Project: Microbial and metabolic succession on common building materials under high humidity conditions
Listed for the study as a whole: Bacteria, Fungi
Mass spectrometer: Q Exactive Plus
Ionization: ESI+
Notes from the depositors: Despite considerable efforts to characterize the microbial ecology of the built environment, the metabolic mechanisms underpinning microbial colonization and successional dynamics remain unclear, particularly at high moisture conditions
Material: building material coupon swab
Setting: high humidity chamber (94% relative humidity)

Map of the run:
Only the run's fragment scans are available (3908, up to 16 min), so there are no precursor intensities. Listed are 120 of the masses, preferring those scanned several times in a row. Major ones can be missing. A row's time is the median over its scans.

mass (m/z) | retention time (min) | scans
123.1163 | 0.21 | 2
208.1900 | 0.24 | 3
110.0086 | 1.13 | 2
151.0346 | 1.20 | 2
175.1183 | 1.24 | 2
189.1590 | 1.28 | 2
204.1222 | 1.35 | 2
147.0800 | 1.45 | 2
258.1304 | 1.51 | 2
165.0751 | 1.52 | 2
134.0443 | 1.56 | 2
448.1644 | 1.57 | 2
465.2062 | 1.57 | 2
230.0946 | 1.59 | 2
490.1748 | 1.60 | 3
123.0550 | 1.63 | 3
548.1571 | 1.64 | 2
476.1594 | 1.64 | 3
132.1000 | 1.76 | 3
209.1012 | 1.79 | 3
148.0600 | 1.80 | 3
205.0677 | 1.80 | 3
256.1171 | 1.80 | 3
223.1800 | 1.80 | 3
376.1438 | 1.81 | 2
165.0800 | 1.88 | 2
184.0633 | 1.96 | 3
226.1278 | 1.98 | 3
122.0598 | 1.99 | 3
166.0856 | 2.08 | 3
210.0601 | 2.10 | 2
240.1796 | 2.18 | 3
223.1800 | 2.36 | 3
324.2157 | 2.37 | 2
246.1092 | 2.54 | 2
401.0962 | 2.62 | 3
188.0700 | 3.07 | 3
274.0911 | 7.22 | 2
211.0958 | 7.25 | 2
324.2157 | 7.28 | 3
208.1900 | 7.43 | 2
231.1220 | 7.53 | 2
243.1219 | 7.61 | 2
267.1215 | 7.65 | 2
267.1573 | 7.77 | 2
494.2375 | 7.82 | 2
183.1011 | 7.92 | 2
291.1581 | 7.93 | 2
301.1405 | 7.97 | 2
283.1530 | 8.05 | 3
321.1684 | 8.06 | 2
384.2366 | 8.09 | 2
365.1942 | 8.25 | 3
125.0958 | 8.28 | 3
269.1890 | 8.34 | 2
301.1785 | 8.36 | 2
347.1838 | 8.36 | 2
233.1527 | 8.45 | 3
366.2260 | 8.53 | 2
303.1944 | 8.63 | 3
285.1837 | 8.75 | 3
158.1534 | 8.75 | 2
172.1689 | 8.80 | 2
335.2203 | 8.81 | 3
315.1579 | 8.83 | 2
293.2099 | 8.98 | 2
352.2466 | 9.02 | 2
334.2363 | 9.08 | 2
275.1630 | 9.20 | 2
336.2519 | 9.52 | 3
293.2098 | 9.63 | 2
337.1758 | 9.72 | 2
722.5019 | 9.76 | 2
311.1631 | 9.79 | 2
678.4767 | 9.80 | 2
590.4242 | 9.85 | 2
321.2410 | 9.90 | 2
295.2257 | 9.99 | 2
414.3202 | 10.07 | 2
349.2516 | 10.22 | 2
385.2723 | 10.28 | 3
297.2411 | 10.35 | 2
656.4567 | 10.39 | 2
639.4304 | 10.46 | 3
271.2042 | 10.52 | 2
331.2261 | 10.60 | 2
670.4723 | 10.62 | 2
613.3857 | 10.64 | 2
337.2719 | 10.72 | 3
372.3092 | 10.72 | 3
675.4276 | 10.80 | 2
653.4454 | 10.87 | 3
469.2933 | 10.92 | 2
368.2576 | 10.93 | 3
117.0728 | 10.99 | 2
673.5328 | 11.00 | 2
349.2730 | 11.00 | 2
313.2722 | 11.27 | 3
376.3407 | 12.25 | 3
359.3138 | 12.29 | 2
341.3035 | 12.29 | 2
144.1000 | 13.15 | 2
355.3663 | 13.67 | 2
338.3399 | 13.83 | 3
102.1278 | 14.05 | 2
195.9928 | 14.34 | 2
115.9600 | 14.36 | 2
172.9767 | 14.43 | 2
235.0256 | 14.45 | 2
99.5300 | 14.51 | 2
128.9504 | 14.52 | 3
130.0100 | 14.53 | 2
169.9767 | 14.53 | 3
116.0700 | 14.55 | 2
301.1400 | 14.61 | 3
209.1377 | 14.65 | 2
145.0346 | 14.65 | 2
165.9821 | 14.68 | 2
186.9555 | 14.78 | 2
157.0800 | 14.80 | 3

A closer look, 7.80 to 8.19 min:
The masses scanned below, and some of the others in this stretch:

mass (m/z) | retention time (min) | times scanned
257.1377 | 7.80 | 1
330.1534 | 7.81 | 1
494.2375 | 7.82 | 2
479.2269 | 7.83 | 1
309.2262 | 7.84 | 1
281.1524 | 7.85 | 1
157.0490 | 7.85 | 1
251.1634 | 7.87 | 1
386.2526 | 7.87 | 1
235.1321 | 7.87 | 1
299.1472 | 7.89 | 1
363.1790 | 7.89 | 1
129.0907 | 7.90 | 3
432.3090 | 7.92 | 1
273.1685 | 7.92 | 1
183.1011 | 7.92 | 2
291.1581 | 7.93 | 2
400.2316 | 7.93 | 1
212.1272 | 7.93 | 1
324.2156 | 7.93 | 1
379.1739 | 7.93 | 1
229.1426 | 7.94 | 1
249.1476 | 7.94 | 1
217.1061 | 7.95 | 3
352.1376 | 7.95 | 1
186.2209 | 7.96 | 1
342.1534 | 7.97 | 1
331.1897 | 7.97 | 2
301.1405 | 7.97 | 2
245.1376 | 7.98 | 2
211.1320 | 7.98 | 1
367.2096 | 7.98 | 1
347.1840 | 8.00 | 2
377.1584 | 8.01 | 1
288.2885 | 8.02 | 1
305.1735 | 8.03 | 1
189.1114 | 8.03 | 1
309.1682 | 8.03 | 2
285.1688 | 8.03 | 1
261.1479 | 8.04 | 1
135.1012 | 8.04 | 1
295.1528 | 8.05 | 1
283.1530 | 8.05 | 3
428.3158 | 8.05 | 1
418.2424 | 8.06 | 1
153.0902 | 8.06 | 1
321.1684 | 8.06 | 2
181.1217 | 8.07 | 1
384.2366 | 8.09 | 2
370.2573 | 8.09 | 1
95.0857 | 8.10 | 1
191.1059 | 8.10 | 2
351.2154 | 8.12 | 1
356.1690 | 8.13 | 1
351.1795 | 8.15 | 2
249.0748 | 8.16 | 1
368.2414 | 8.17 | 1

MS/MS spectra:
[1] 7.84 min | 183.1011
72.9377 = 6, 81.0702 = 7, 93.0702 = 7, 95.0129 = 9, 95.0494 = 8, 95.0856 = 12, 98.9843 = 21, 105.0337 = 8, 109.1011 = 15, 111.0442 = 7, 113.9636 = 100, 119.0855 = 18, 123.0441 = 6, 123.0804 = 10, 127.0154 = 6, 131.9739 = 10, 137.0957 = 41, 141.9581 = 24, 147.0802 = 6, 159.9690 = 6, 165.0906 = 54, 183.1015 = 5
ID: Ion C10H15O3+, likely [M+H]+ of C10H14O3; structure open. Much of the strong signal is not assigned to this ion.

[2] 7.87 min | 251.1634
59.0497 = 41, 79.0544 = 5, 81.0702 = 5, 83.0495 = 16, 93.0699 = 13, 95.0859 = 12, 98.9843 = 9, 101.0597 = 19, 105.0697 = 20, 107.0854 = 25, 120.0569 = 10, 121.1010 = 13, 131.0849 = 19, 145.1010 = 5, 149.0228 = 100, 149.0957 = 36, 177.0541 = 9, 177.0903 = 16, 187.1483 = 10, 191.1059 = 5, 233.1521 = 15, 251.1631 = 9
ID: Ion C15H23O3+, likely [M+H]+ of C15H22O3; structure open. (p = 0.90).
Peaks: 59.0497: C3H7O+ (loss of C12H16O2) | 79.0544: C6H7+ (loss of C9H16O3) | 81.0702: C6H9+ (loss of C9H14O3) | 83.0495: C5H7O+ (loss of C10H16O2) | 93.0699: C7H9+ (loss of C8H14O3) | 95.0859: C7H11+ (loss of C8H12O3) | 101.0597: C5H9O2+ (loss of C10H14O) | 105.0697: C8H9+ (loss of C7H14O3) | 107.0854: C8H11+ (loss of C7H12O3) | 120.0569: C8H8O+• | 121.1010: C9H13+ (loss of C6H10O3) | 131.0849: C10H11+ (loss of C5H12O3) | 145.1010: C11H13+ (loss of C4H10O3) | 149.0957: C10H13O+ (loss of C5H10O2) | 177.0903: C11H13O2+ (loss of C4H10O) | 187.1483: C14H19+ (loss of CH2O2 + H2O) | 191.1059: C12H15O2+ (loss of C3H8O) | 233.1521: C15H21O2+ (loss of H2O) | 251.1631: C15H23O3+ precursor

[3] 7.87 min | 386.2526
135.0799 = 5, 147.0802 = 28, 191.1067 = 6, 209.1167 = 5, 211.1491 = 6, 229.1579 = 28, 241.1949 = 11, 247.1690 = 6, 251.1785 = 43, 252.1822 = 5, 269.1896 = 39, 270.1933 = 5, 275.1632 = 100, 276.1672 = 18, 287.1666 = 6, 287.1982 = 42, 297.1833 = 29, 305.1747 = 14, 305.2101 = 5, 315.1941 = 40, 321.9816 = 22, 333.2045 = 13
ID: Ion C20H36NO6+, likely [M+NH4]+ of C20H32O6; structure open. This scan alone may not settle the call. (p = 0.74).
Peaks: 135.0799: C9H11O+ | 147.0802: C10H11O+ | 191.1067: C12H15O2+ | 209.1167: C12H17O3+ (loss of C8H19NO3) | 241.1949: C18H25+ | 251.1785: C19H23+ | 269.1896: C19H25O+ | 275.1632: C17H23O3+ | 297.1833: C20H25O2+ | 305.1747: C18H25O4+ | 305.2101: C19H29O3+ | 315.1941: C20H27O3+ | 333.2045: C20H29O4+ (loss of 2 H2O + NH3)

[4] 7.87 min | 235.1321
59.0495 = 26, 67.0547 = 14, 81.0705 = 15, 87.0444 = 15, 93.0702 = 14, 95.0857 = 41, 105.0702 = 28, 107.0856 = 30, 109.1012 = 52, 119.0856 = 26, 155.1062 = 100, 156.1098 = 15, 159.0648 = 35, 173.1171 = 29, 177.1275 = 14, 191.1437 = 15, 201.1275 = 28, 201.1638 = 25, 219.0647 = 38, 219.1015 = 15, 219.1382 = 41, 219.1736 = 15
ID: Ion C14H19O3+, likely [M+H]+ of C14H18O3; structure open. (p = 0.82).
Peaks: 59.0495: C3H7O+ (loss of C11H12O2) | 67.0547: C5H7+ (loss of C9H12O3) | 81.0705: C6H9+ (loss of C8H10O3) | 87.0444: C4H7O2+ (loss of C10H12O) | 93.0702: C7H9+ (loss of C7H10O3) | 95.0857: C7H11+ (loss of C7H8O3) | 105.0702: C8H9+ (loss of C6H10O3) | 107.0856: C8H11+ (loss of C6H8O3) | 109.1012: C8H13+ (loss of C6H6O3) | 119.0856: C9H11+ (loss of C5H8O3) | 155.1062: C9H15O2+ (loss of C5H4O) | 177.1275: C12H17O+ (loss of C2H2O2) | 191.1437: C13H19O+ (loss of CO2) | 219.1015: C13H15O3+ (loss of CH4)

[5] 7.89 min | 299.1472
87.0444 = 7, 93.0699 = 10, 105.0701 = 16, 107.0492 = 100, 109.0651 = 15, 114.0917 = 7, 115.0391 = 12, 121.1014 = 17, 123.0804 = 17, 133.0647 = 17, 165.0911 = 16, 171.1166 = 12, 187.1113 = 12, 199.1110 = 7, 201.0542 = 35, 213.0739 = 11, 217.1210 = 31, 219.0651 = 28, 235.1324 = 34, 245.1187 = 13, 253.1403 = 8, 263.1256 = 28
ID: Ion C15H23O6+, likely [M+H]+ of C15H22O6; structure open. (p = 0.95).
Peaks: 87.0444: C4H7O2+ | 93.0699: C7H9+ | 105.0701: C8H9+ (loss of C7H14O6) | 107.0492: C7H7O+ (loss of C8H16O5) | 109.0651: C7H9O+ (loss of C8H14O5) | 115.0391: C5H7O3+ (loss of C10H16O3) | 121.1014: C9H13+ (loss of C6H10O6) | 123.0804: C8H11O+ (loss of C7H12O5) | 133.0647: C9H9O+ (loss of C6H14O5) | 165.0911: C10H13O2+ (loss of C5H10O4) | 171.1166: C13H15+ | 187.1113: C13H15O+ | 199.1110: C14H15O+ | 201.0542: C12H9O3+ | 217.1210: C14H17O2+ | 219.0651: C12H11O4+ | 235.1324: C14H19O3+ (loss of CH2O2 + H2O)

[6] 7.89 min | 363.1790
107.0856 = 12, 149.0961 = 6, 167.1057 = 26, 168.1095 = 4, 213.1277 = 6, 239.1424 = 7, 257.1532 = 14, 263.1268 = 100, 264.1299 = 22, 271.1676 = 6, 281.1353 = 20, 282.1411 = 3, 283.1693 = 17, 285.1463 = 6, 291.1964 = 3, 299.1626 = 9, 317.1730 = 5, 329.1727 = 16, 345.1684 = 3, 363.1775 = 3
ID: Ion C20H27O6+, likely [M+H]+ of C20H26O6; structure open. (p = 0.89).
Peaks: 107.0856: C8H11+ | 149.0961: C10H13O+ | 167.1057: C10H15O2+ (loss of C10H12O4) | 213.1277: C15H17O+ (loss of C5H10O5) | 239.1424: C17H19O+ (loss of C3H8O5) | 257.1532: C17H21O2+ (loss of C3H6O4) | 263.1268: C15H19O4+ (loss of C5H8O2) | 271.1676: C18H23O2+ (loss of C2H4O4) | 283.1693: C19H23O2+ (loss of CH4O4) | 299.1626: C19H23O3+ (loss of CH2O2 + H2O) | 317.1730: C19H25O4+ (loss of CH2O2) | 363.1775: C20H27O6+ precursor

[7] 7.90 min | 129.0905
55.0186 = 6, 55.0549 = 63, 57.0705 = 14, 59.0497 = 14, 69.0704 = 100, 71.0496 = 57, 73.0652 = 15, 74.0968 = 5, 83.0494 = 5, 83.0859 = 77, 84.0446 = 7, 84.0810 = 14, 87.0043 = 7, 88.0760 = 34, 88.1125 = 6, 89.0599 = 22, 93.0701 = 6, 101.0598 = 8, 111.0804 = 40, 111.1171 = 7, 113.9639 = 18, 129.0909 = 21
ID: Neutral losses: H2O to 111.0804, CH2O2 to 83.0859, C2H4O2 to 69.0704. Low-mass fragments fit 111.0804 C7H11O+, 101.0598 C5H9O2+, 89.0599 C4H9O2+, 88.0760 C4H10NO+, 84.0810 C5H10N+, 84.0446 C4H6NO+, 83.0859 C6H11+, 83.0494 C5H7O+, 73.0652 C4H9O+, 71.0496 C4H7O+, 69.0704 C5H9+, 59.0497 C3H7O+, 57.0705 C4H9+, 55.0549 C4H7+, 55.0186 C3H3O+. Possible markers: 89.0599 (polyethylene glycol unit). No formula scored well. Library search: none.

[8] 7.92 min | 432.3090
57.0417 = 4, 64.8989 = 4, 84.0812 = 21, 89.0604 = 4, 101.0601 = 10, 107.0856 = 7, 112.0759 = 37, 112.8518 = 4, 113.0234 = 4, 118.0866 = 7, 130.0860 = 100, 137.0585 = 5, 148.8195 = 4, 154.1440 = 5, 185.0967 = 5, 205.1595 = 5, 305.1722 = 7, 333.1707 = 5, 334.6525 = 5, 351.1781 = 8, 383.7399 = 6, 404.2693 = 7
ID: Composition C26H42NO4+; not identified further. (p = 0.99).
Candidates for C26H41NO4 [M+H]+, with the chance of each: CC12CCC(OC(=O)C3CCCNC3)CC1CCC1C2CCC2(C)C(C(=O)O)CCC12 (in silico), p=0.10 | not listed, p=0.90
Peaks: 84.0812: C5H10N+ | 101.0601: C5H9O2+ | 107.0856: C8H11+ | 112.0759: C6H10NO+ | 113.0234: C5H5O3+ | 118.0866: C5H12NO2+ | 130.0860: C6H12NO2+ | 185.0967: C13H13O+

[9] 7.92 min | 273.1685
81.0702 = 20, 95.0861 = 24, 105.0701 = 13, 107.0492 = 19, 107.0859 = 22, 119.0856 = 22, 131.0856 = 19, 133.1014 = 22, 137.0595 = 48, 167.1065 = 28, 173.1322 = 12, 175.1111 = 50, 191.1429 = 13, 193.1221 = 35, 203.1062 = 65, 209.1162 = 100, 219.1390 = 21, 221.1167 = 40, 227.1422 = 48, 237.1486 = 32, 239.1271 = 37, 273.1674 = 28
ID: Ion C14H25O5+, likely [M+H]+ of C14H24O5; structure open. (p = 0.75).
Peaks: 81.0702: C6H9+ (loss of C8H16O5) | 95.0861: C7H11+ (loss of C7H14O5) | 105.0701: C8H9+ | 107.0492: C7H7O+ | 107.0859: C8H11+ (loss of C6H14O5) | 119.0856: C9H11+ | 131.0856: C10H11+ | 133.1014: C10H13+ | 137.0595: C8H9O2+ | 167.1065: C10H15O2+ (loss of C4H10O3) | 173.1322: C13H17+ | 175.1111: C12H15O+ | 191.1429: C13H19O+ | 193.1221: C12H17O2+ | 203.1062: C13H15O2+ | 209.1162: C12H17O3+ | 221.1167: C13H17O3+ | 237.1486: C14H21O3+ (loss of 2 H2O) | 239.1271: C13H19O4+ | 273.1674: C14H25O5+ precursor

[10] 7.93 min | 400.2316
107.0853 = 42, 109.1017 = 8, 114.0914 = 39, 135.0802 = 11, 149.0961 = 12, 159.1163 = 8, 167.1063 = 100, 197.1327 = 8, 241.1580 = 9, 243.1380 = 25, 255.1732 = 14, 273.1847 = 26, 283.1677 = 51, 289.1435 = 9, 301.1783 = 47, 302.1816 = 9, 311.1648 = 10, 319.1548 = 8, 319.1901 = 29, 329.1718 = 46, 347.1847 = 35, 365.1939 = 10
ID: Composition C20H34NO7+; not identified further. (p = 1.00).
Peaks: 107.0853: C8H11+ | 109.1017: C8H13+ | 135.0802: C9H11O+ | 149.0961: C10H13O+ | 159.1163: C12H15+ | 167.1063: C10H15O2+ | 197.1327: C15H17+ | 241.1580: C17H21O+ | 255.1732: C18H23O+ | 273.1847: C18H25O2+ | 283.1677: C19H23O2+ | 289.1435: C17H21O4+ | 301.1783: C19H25O3+ | 311.1648: C20H23O3+ | 319.1548: C18H23O5+ | 319.1901: C19H27O4+ | 347.1847: C20H27O5+ (loss of 2 H2O + NH3) | 365.1939: C20H29O6+ (loss of H2O + NH3)

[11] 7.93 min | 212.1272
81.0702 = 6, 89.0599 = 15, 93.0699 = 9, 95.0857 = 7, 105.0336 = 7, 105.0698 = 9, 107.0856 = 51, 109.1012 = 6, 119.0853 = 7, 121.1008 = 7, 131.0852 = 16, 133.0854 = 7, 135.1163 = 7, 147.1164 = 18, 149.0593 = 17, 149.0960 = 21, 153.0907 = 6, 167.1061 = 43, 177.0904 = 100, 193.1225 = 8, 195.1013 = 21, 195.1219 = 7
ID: Ion C11H18NO3+, likely [M+NH4]+ of C11H14O3; structure open. (p = 0.99).
Peaks: 81.0702: C6H9+ (loss of C5H9NO3) | 93.0699: C7H9+ (loss of C4H9NO3) | 95.0857: C7H11+ (loss of C4H7NO3) | 105.0336: C7H5O+ | 105.0698: C8H9+ (loss of C3H9NO3) | 107.0856: C8H11+ (loss of C3H7NO3) | 109.1012: C8H13+ (loss of C3H5NO3) | 119.0853: C9H11+ (loss of C2H7NO3) | 121.1008: C9H13+ (loss of C2H5NO3) | 131.0852: C10H11+ | 135.1163: C10H15+ (loss of CH3NO3) | 149.0593: C9H9O2+ | 149.0960: C10H13O+ (loss of CH5NO2) | 153.0907: C9H13O2+ (loss of C2H5NO) | 167.1061: C10H15O2+ (loss of CH3NO) | 177.0904: C11H13O2+ (loss of H2O + NH3) | 195.1013: C11H15O3+ (loss of NH3)

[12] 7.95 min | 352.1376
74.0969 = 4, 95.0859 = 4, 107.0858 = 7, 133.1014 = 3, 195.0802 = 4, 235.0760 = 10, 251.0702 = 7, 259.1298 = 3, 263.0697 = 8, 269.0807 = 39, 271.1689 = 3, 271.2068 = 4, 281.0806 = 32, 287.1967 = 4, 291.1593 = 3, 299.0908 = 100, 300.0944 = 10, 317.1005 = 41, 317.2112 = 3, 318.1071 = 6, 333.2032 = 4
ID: Ion C17H22NO7+, likely [M+NH4]+ of C17H18O7; structure open. (p = 0.96).
Candidates for C17H18O7 [M+NH4]+, with the chance of each: bis[4-hydroxy-3,5-bis(hydroxymethyl)phenyl]methanone, O=C(c1cc(CO)c(O)c(CO)c1)c1cc(CO)c(O)c(CO)c1, p=0.13 | not listed, p=0.87
Peaks: 95.0859: C7H11+ | 107.0858: C8H11+ | 195.0802: C14H11O+ | 235.0760: C16H11O2+ | 251.0702: C16H11O3+ | 263.0697: C17H11O3+ | 269.0807: C16H13O4+ | 281.0806: C17H13O4+ | 299.0908: C17H15O5+ (loss of 2 H2O + NH3) | 317.1005: C17H17O6+ (loss of H2O + NH3)

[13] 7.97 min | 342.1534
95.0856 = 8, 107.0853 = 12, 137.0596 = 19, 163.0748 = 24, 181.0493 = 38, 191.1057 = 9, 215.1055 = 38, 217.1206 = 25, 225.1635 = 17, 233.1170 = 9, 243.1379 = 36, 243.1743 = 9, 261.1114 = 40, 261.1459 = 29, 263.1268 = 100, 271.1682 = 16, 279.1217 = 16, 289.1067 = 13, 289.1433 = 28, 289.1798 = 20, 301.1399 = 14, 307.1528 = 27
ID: Ion C16H24NO7+, likely [M+NH4]+ of C16H20O7; structure open. (p = 0.92).
Peaks: 95.0856: C7H11+ | 107.0853: C8H11+ | 137.0596: C8H9O2+ | 163.0748: C10H11O2+ (loss of C6H13NO5) | 181.0493: C9H9O4+ (loss of C7H15NO3) | 191.1057: C12H15O2+ (loss of C4H9NO5) | 215.1055: C14H15O2+ | 233.1170: C14H17O3+ (loss of C2H7NO4) | 261.1114: C15H17O4+ | 263.1268: C15H19O4+ (loss of CH5NO3) | 279.1217: C15H19O5+ (loss of CH5NO2) | 289.1067: C16H17O5+ (loss of 2 H2O + NH3)

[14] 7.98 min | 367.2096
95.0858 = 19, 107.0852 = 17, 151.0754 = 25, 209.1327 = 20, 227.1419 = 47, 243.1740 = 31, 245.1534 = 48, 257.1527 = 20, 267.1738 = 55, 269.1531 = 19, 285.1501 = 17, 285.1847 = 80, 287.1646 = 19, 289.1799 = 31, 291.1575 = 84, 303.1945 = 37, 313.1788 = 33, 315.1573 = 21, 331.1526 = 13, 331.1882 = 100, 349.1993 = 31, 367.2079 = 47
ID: Tentative composition C20H31O6+. (p = 0.71).
Peaks: 95.0858: C7H11+ | 107.0852: C8H11+ | 151.0754: C9H11O2+ | 243.1740: C17H23O+ (loss of C3H8O5) | 245.1534: C16H21O2+ (loss of C4H10O4) | 257.1527: C17H21O2+ | 267.1738: C19H23O+ | 269.1531: C18H21O2+ | 285.1847: C19H25O2+ | 287.1646: C18H23O3+ | 289.1799: C18H25O3+ (loss of C2H6O3) | 291.1575: C17H23O4+ (loss of C3H8O2) | 303.1945: C19H27O3+ (loss of CH2O2 + H2O) | 313.1788: C20H25O3+ (loss of 3 H2O) | 315.1573: C19H23O4+ | 331.1882: C20H27O4+ (loss of 2 H2O) | 349.1993: C20H29O5+ (loss of H2O) | 367.2079: C20H31O6+ precursor

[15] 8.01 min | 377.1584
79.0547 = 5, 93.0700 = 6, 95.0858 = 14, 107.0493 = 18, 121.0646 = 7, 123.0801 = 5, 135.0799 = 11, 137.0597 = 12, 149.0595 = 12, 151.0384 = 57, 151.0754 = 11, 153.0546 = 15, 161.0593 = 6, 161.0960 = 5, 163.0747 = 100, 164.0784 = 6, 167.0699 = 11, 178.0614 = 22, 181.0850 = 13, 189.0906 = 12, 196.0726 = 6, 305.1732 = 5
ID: Composition C20H25O7+; not identified further. (p = 1.00).
Peaks: 79.0547: C6H7+ | 93.0700: C7H9+ | 95.0858: C7H11+ | 107.0493: C7H7O+ | 121.0646: C8H9O+ | 123.0801: C8H11O+ | 135.0799: C9H11O+ | 137.0597: C8H9O2+ | 149.0595: C9H9O2+ | 151.0384: C8H7O3+ | 151.0754: C9H11O2+ | 153.0546: C8H9O3+ | 161.0593: C10H9O2+ | 161.0960: C11H13O+ | 163.0747: C10H11O2+ | 167.0699: C9H11O3+ | 178.0614: C10H10O3+• | 181.0850: C10H13O3+ (loss of C10H12O4) | 189.0906: C12H13O2+ (loss of C8H12O5) | 305.1732: C18H25O4+ (loss of C2O3)

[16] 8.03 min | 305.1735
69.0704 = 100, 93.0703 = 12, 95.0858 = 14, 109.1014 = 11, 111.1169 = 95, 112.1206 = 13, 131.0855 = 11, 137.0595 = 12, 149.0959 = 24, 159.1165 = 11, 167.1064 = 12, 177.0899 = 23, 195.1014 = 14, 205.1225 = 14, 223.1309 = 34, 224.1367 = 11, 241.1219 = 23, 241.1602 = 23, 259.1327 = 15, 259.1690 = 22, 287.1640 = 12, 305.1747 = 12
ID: Ion C18H25O4+, likely [M+H]+ of C18H24O4; structure open. (p = 0.75).
Peaks: 69.0704: C5H9+ | 93.0703: C7H9+ | 95.0858: C7H11+ | 109.1014: C8H13+ (loss of C10H12O4) | 111.1169: C8H15+ (loss of C10H10O4) | 131.0855: C10H11+ (loss of C8H14O4) | 137.0595: C8H9O2+ (loss of C10H16O2) | 149.0959: C10H13O+ (loss of C8H12O3) | 159.1165: C12H15+ (loss of C6H10O4) | 167.1064: C10H15O2+ (loss of C8H10O2) | 177.0899: C11H13O2+ (loss of C7H12O2) | 195.1014: C11H15O3+ (loss of C7H10O) | 205.1225: C13H17O2+ (loss of C5H8O2) | 241.1219: C16H17O2+ | 259.1327: C16H19O3+ (loss of C2H6O) | 259.1690: C17H23O2+ (loss of CH2O2) | 287.1640: C18H23O3+ (loss of H2O) | 305.1747: C18H25O4+ precursor

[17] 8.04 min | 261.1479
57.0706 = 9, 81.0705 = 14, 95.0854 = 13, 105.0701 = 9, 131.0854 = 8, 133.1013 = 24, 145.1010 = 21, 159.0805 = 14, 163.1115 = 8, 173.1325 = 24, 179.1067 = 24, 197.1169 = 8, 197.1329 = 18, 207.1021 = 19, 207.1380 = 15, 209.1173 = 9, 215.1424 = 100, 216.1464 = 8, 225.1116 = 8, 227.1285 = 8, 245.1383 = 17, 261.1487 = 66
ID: Composition C16H21O3+; not identified further. (p = 1.00).
Peaks: 57.0706: C4H9+ | 81.0705: C6H9+ (loss of C10H12O3) | 95.0854: C7H11+ (loss of C9H10O3) | 105.0701: C8H9+ (loss of C8H12O3) | 131.0854: C10H11+ (loss of C6H10O3) | 133.1013: C10H13+ (loss of C6H8O3) | 145.1010: C11H13+ (loss of C5H8O3) | 159.0805: C11H11O+ (loss of C5H10O2) | 163.1115: C11H15O+ (loss of C5H6O2) | 173.1325: C13H17+ (loss of C3H4O3) | 179.1067: C11H15O2+ (loss of C5H6O) | 197.1169: C11H17O3+ (loss of C5H4) | 197.1329: C15H17+ (loss of CH2O2 + H2O) | 207.1021: C12H15O3+ (loss of C4H6) | 207.1380: C13H19O2+ (loss of C3H2O) | 209.1173: C12H17O3+ (loss of C4H4) | 215.1424: C15H19O+ (loss of CH2O2) | 261.1487: C16H21O3+ precursor

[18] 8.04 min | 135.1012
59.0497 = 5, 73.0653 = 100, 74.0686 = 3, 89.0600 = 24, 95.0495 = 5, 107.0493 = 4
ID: Likely 2-(2-Ethoxyethoxy)ethanol, CCOCCOCCO (C6H14O3, [M+H]+). (p = 0.80).
Candidates for C6H14O3 [M+H]+, with the chance of each: 2-(2-Ethoxyethoxy)ethanol, CCOCCOCCO, p=0.80 | not listed, p=0.20
Peaks: 59.0497: C3H7O+ (loss of C3H8O2) | 73.0653: C4H9O+ (loss of C2H6O2) | 89.0600: C4H9O2+ (loss of C2H6O)

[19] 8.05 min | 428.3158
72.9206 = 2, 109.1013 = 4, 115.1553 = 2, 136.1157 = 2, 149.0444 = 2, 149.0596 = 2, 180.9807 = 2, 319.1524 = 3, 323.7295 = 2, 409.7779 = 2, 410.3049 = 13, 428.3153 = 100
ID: Tentative composition C27H42NO3+. This scan alone may not settle the call. (p = 0.81).
Candidates for C27H41NO3 [M+H]+, with the chance of each: CC(C)=CC=CC(C)C1CCC2(C)CC3C4=C(CCC12)C(=O)N(CCO)C4CC3(C)O, p=0.17 | not listed, p=0.83
Peaks: 109.1013: C8H13+ | 149.0596: C9H9O2+ | 410.3049: C27H40NO2+ (loss of H2O) | 428.3153: C27H42NO3+ precursor

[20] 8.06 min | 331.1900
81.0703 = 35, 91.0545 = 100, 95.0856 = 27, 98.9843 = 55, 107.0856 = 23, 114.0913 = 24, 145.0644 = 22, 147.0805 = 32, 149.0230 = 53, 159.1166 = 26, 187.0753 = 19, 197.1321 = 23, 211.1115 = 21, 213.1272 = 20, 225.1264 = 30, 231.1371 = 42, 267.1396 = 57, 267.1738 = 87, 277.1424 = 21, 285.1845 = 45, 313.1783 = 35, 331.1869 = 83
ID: Neutral losses: CH2O2 to 285.1845, CH2O2 + H2O to 267.1738. Low-mass fragments fit 159.1166 C12H15+, 114.0913 C6H12NO+, 107.0856 C8H11+, 95.0856 C7H11+, 91.0545 C7H7+, 81.0703 C6H9+. Possible markers: 91.0545 (benzyl or tropylium). No formula scored well. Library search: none.

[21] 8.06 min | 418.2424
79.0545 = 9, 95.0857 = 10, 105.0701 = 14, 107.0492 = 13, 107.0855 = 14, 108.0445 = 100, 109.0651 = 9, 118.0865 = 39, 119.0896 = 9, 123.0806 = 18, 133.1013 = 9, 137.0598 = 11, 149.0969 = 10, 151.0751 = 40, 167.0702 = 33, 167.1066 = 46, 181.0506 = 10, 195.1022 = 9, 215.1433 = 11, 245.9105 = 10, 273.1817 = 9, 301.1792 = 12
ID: Low-mass fragments fit 133.1013 C10H13+, 123.0806 C8H11O+, 118.0865 C5H12NO2+, 109.0651 C7H9O+, 108.0445 C6H6NO+, 107.0855 C8H11+, 107.0492 C7H7O+, 105.0701 C8H9+, 95.0857 C7H11+, 79.0545 C6H7+. No formula scored well. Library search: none.

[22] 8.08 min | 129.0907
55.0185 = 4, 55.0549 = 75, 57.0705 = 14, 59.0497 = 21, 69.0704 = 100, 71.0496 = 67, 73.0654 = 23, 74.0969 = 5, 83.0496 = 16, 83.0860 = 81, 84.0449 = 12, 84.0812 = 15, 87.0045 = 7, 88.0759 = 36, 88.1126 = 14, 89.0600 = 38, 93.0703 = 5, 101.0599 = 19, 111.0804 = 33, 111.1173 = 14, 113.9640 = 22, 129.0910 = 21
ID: Neutral losses: H2O to 111.0804, C2H4 to 101.0599, CH2O2 to 83.0860, C2H4O2 to 69.0704. Low-mass fragments fit 111.0804 C7H11O+, 101.0599 C5H9O2+, 89.0600 C4H9O2+, 88.0759 C4H10NO+, 84.0812 C5H10N+, 84.0449 C4H6NO+, 83.0860 C6H11+, 83.0496 C5H7O+, 73.0654 C4H9O+, 71.0496 C4H7O+, 69.0704 C5H9+, 59.0497 C3H7O+, 57.0705 C4H9+, 55.0549 C4H7+. Possible markers: 89.0600 (polyethylene glycol unit), 84.0812 (lysine or pipecolate immonium). No formula scored well. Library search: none.

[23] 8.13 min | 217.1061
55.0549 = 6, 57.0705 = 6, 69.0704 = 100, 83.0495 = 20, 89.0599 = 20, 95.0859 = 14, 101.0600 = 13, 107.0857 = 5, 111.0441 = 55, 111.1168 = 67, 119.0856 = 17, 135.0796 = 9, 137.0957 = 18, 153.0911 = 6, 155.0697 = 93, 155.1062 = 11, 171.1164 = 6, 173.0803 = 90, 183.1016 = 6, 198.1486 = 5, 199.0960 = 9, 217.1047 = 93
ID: Tentative formulas, best first: C10H17O5+ 0.85; C9H14N4NaO+ 0.15. Under C10H17O5+: peaks explained: 199.0960 C10H15O4+, 173.0803 C8H13O4+, 155.1062 C9H15O2+, 155.0697 C8H11O3+, 153.0911 C9H13O2+, 137.0957 C9H13O+, 135.0796 C9H11O+, 119.0856 C9H11+, 111.1168 C8H15+, 111.0441 C6H7O2+, 107.0857 C8H11+, 101.0600 C5H9O2+, 95.0859 C7H11+, 89.0599 C4H9O2+, 83.0495 C5H7O+, 69.0704 C5H9+, 57.0705 C4H9+, 55.0549 C4H7+. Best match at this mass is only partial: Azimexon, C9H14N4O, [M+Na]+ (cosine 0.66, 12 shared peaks).

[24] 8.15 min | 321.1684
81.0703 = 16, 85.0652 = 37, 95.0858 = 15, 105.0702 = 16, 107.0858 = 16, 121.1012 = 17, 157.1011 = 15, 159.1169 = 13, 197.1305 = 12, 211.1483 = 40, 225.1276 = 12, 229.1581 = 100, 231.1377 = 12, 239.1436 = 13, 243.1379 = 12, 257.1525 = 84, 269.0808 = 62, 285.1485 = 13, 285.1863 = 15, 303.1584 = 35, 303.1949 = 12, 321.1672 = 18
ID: Ion C18H25O5+, likely [M+H]+ of C18H24O5; structure open. (p = 0.72).
Peaks: 81.0703: C6H9+ | 85.0652: C5H9O+ | 95.0858: C7H11+ | 105.0702: C8H9+ | 107.0858: C8H11+ | 121.1012: C9H13+ | 157.1011: C12H13+ (loss of C6H12O5) | 159.1169: C12H15+ (loss of C6H10O5) | 211.1483: C16H19+ (loss of C2H6O5) | 225.1276: C16H17O+ | 229.1581: C16H21O+ (loss of C2H4O4) | 231.1377: C15H19O2+ (loss of C3H6O3) | 239.1436: C17H19O+ | 243.1379: C16H19O2+ (loss of C2H6O3) | 257.1525: C17H21O2+ (loss of CH2O2 + H2O) | 285.1485: C18H21O3+ (loss of 2 H2O) | 303.1584: C18H23O4+ (loss of H2O) | 321.1672: C18H25O5+ precursor

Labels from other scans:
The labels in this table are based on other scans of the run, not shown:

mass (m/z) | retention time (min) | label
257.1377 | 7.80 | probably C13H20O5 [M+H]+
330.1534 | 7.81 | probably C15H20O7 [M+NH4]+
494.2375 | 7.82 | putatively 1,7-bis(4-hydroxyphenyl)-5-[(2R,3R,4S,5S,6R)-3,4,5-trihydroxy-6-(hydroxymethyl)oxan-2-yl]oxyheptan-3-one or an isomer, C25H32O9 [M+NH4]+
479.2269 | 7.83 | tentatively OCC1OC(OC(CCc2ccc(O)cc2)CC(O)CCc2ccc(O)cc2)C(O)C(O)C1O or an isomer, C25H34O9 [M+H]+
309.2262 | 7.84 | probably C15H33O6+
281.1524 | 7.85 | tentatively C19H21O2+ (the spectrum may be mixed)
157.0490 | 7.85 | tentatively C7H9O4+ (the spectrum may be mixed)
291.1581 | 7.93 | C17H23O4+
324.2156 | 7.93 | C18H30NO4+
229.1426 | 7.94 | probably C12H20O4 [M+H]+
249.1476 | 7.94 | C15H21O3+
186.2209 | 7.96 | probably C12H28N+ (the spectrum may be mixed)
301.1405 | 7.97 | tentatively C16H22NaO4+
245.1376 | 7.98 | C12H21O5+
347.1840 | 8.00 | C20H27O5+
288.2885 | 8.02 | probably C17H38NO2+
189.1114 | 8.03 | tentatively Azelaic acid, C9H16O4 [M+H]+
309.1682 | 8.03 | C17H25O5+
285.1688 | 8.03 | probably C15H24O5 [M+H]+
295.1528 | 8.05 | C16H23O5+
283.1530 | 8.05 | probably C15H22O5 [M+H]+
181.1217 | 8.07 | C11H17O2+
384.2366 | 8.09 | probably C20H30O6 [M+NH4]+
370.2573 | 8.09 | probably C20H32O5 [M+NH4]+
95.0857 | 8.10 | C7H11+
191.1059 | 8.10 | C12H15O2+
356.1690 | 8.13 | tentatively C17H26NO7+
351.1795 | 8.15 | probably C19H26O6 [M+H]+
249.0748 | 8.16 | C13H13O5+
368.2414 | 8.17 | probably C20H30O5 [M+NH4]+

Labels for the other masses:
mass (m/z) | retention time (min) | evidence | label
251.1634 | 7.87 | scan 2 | probably C15H22O3 [M+H]+
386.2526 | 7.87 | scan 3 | probably C20H32O6 [M+NH4]+
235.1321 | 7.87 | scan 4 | probably C14H18O3 [M+H]+
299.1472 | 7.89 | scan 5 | probably C15H22O6 [M+H]+
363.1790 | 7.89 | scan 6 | probably C20H26O6 [M+H]+
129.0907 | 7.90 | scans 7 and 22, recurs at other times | unknown (perhaps background, or a peak's tail)
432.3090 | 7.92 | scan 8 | C26H42NO4+
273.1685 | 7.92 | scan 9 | probably C14H24O5 [M+H]+
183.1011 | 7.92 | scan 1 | probably C10H14O3 [M+H]+ (the spectrum may be mixed)
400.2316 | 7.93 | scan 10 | C20H34NO7+
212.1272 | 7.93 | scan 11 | probably C11H14O3 [M+NH4]+
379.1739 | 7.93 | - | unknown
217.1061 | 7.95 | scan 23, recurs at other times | unknown (perhaps background, or a peak's tail)
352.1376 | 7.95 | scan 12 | probably C17H18O7 [M+NH4]+
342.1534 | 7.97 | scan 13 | probably C16H20O7 [M+NH4]+
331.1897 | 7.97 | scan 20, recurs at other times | unknown (perhaps background, or a peak's tail)
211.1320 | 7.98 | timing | probably [M+H-H2O]+ of the molecule that gives 229.1426 (C12H20O4)
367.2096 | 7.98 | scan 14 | tentatively C20H31O6+
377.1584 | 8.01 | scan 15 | C20H25O7+
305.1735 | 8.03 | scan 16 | probably C18H24O4 [M+H]+
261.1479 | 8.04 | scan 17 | C16H21O3+
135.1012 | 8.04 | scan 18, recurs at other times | likely 2-(2-Ethoxyethoxy)ethanol, C6H14O3 [M+H]+, usually a lab contaminant (perhaps background, or a peak's tail)
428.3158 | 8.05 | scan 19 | tentatively C27H42NO3+
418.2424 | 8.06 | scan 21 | unknown
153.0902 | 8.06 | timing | probably [M+H-2H2O]+ of the molecule that gives 189.1114 (tentatively Azelaic acid)
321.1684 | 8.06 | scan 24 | probably C18H24O5 [M+H]+
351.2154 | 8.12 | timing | probably [M+H]+ of the molecule that gives 368.2414 (C20H30O5)

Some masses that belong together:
- At 7.94 min, 2 masses probably come from one molecule, C12H20O4: 229.1426 [M+H]+ and 211.1320 [M+H-H2O]+.
- At 8.03 min, 2 masses probably come from one molecule, tentatively Azelaic acid (C9H16O4): 189.1114 [M+H]+ and 153.0902 [M+H-2H2O]+.
- At 8.17 min, 2 masses probably come from one molecule, C20H30O5: 368.2414 [M+NH4]+ and 351.2154 [M+H]+.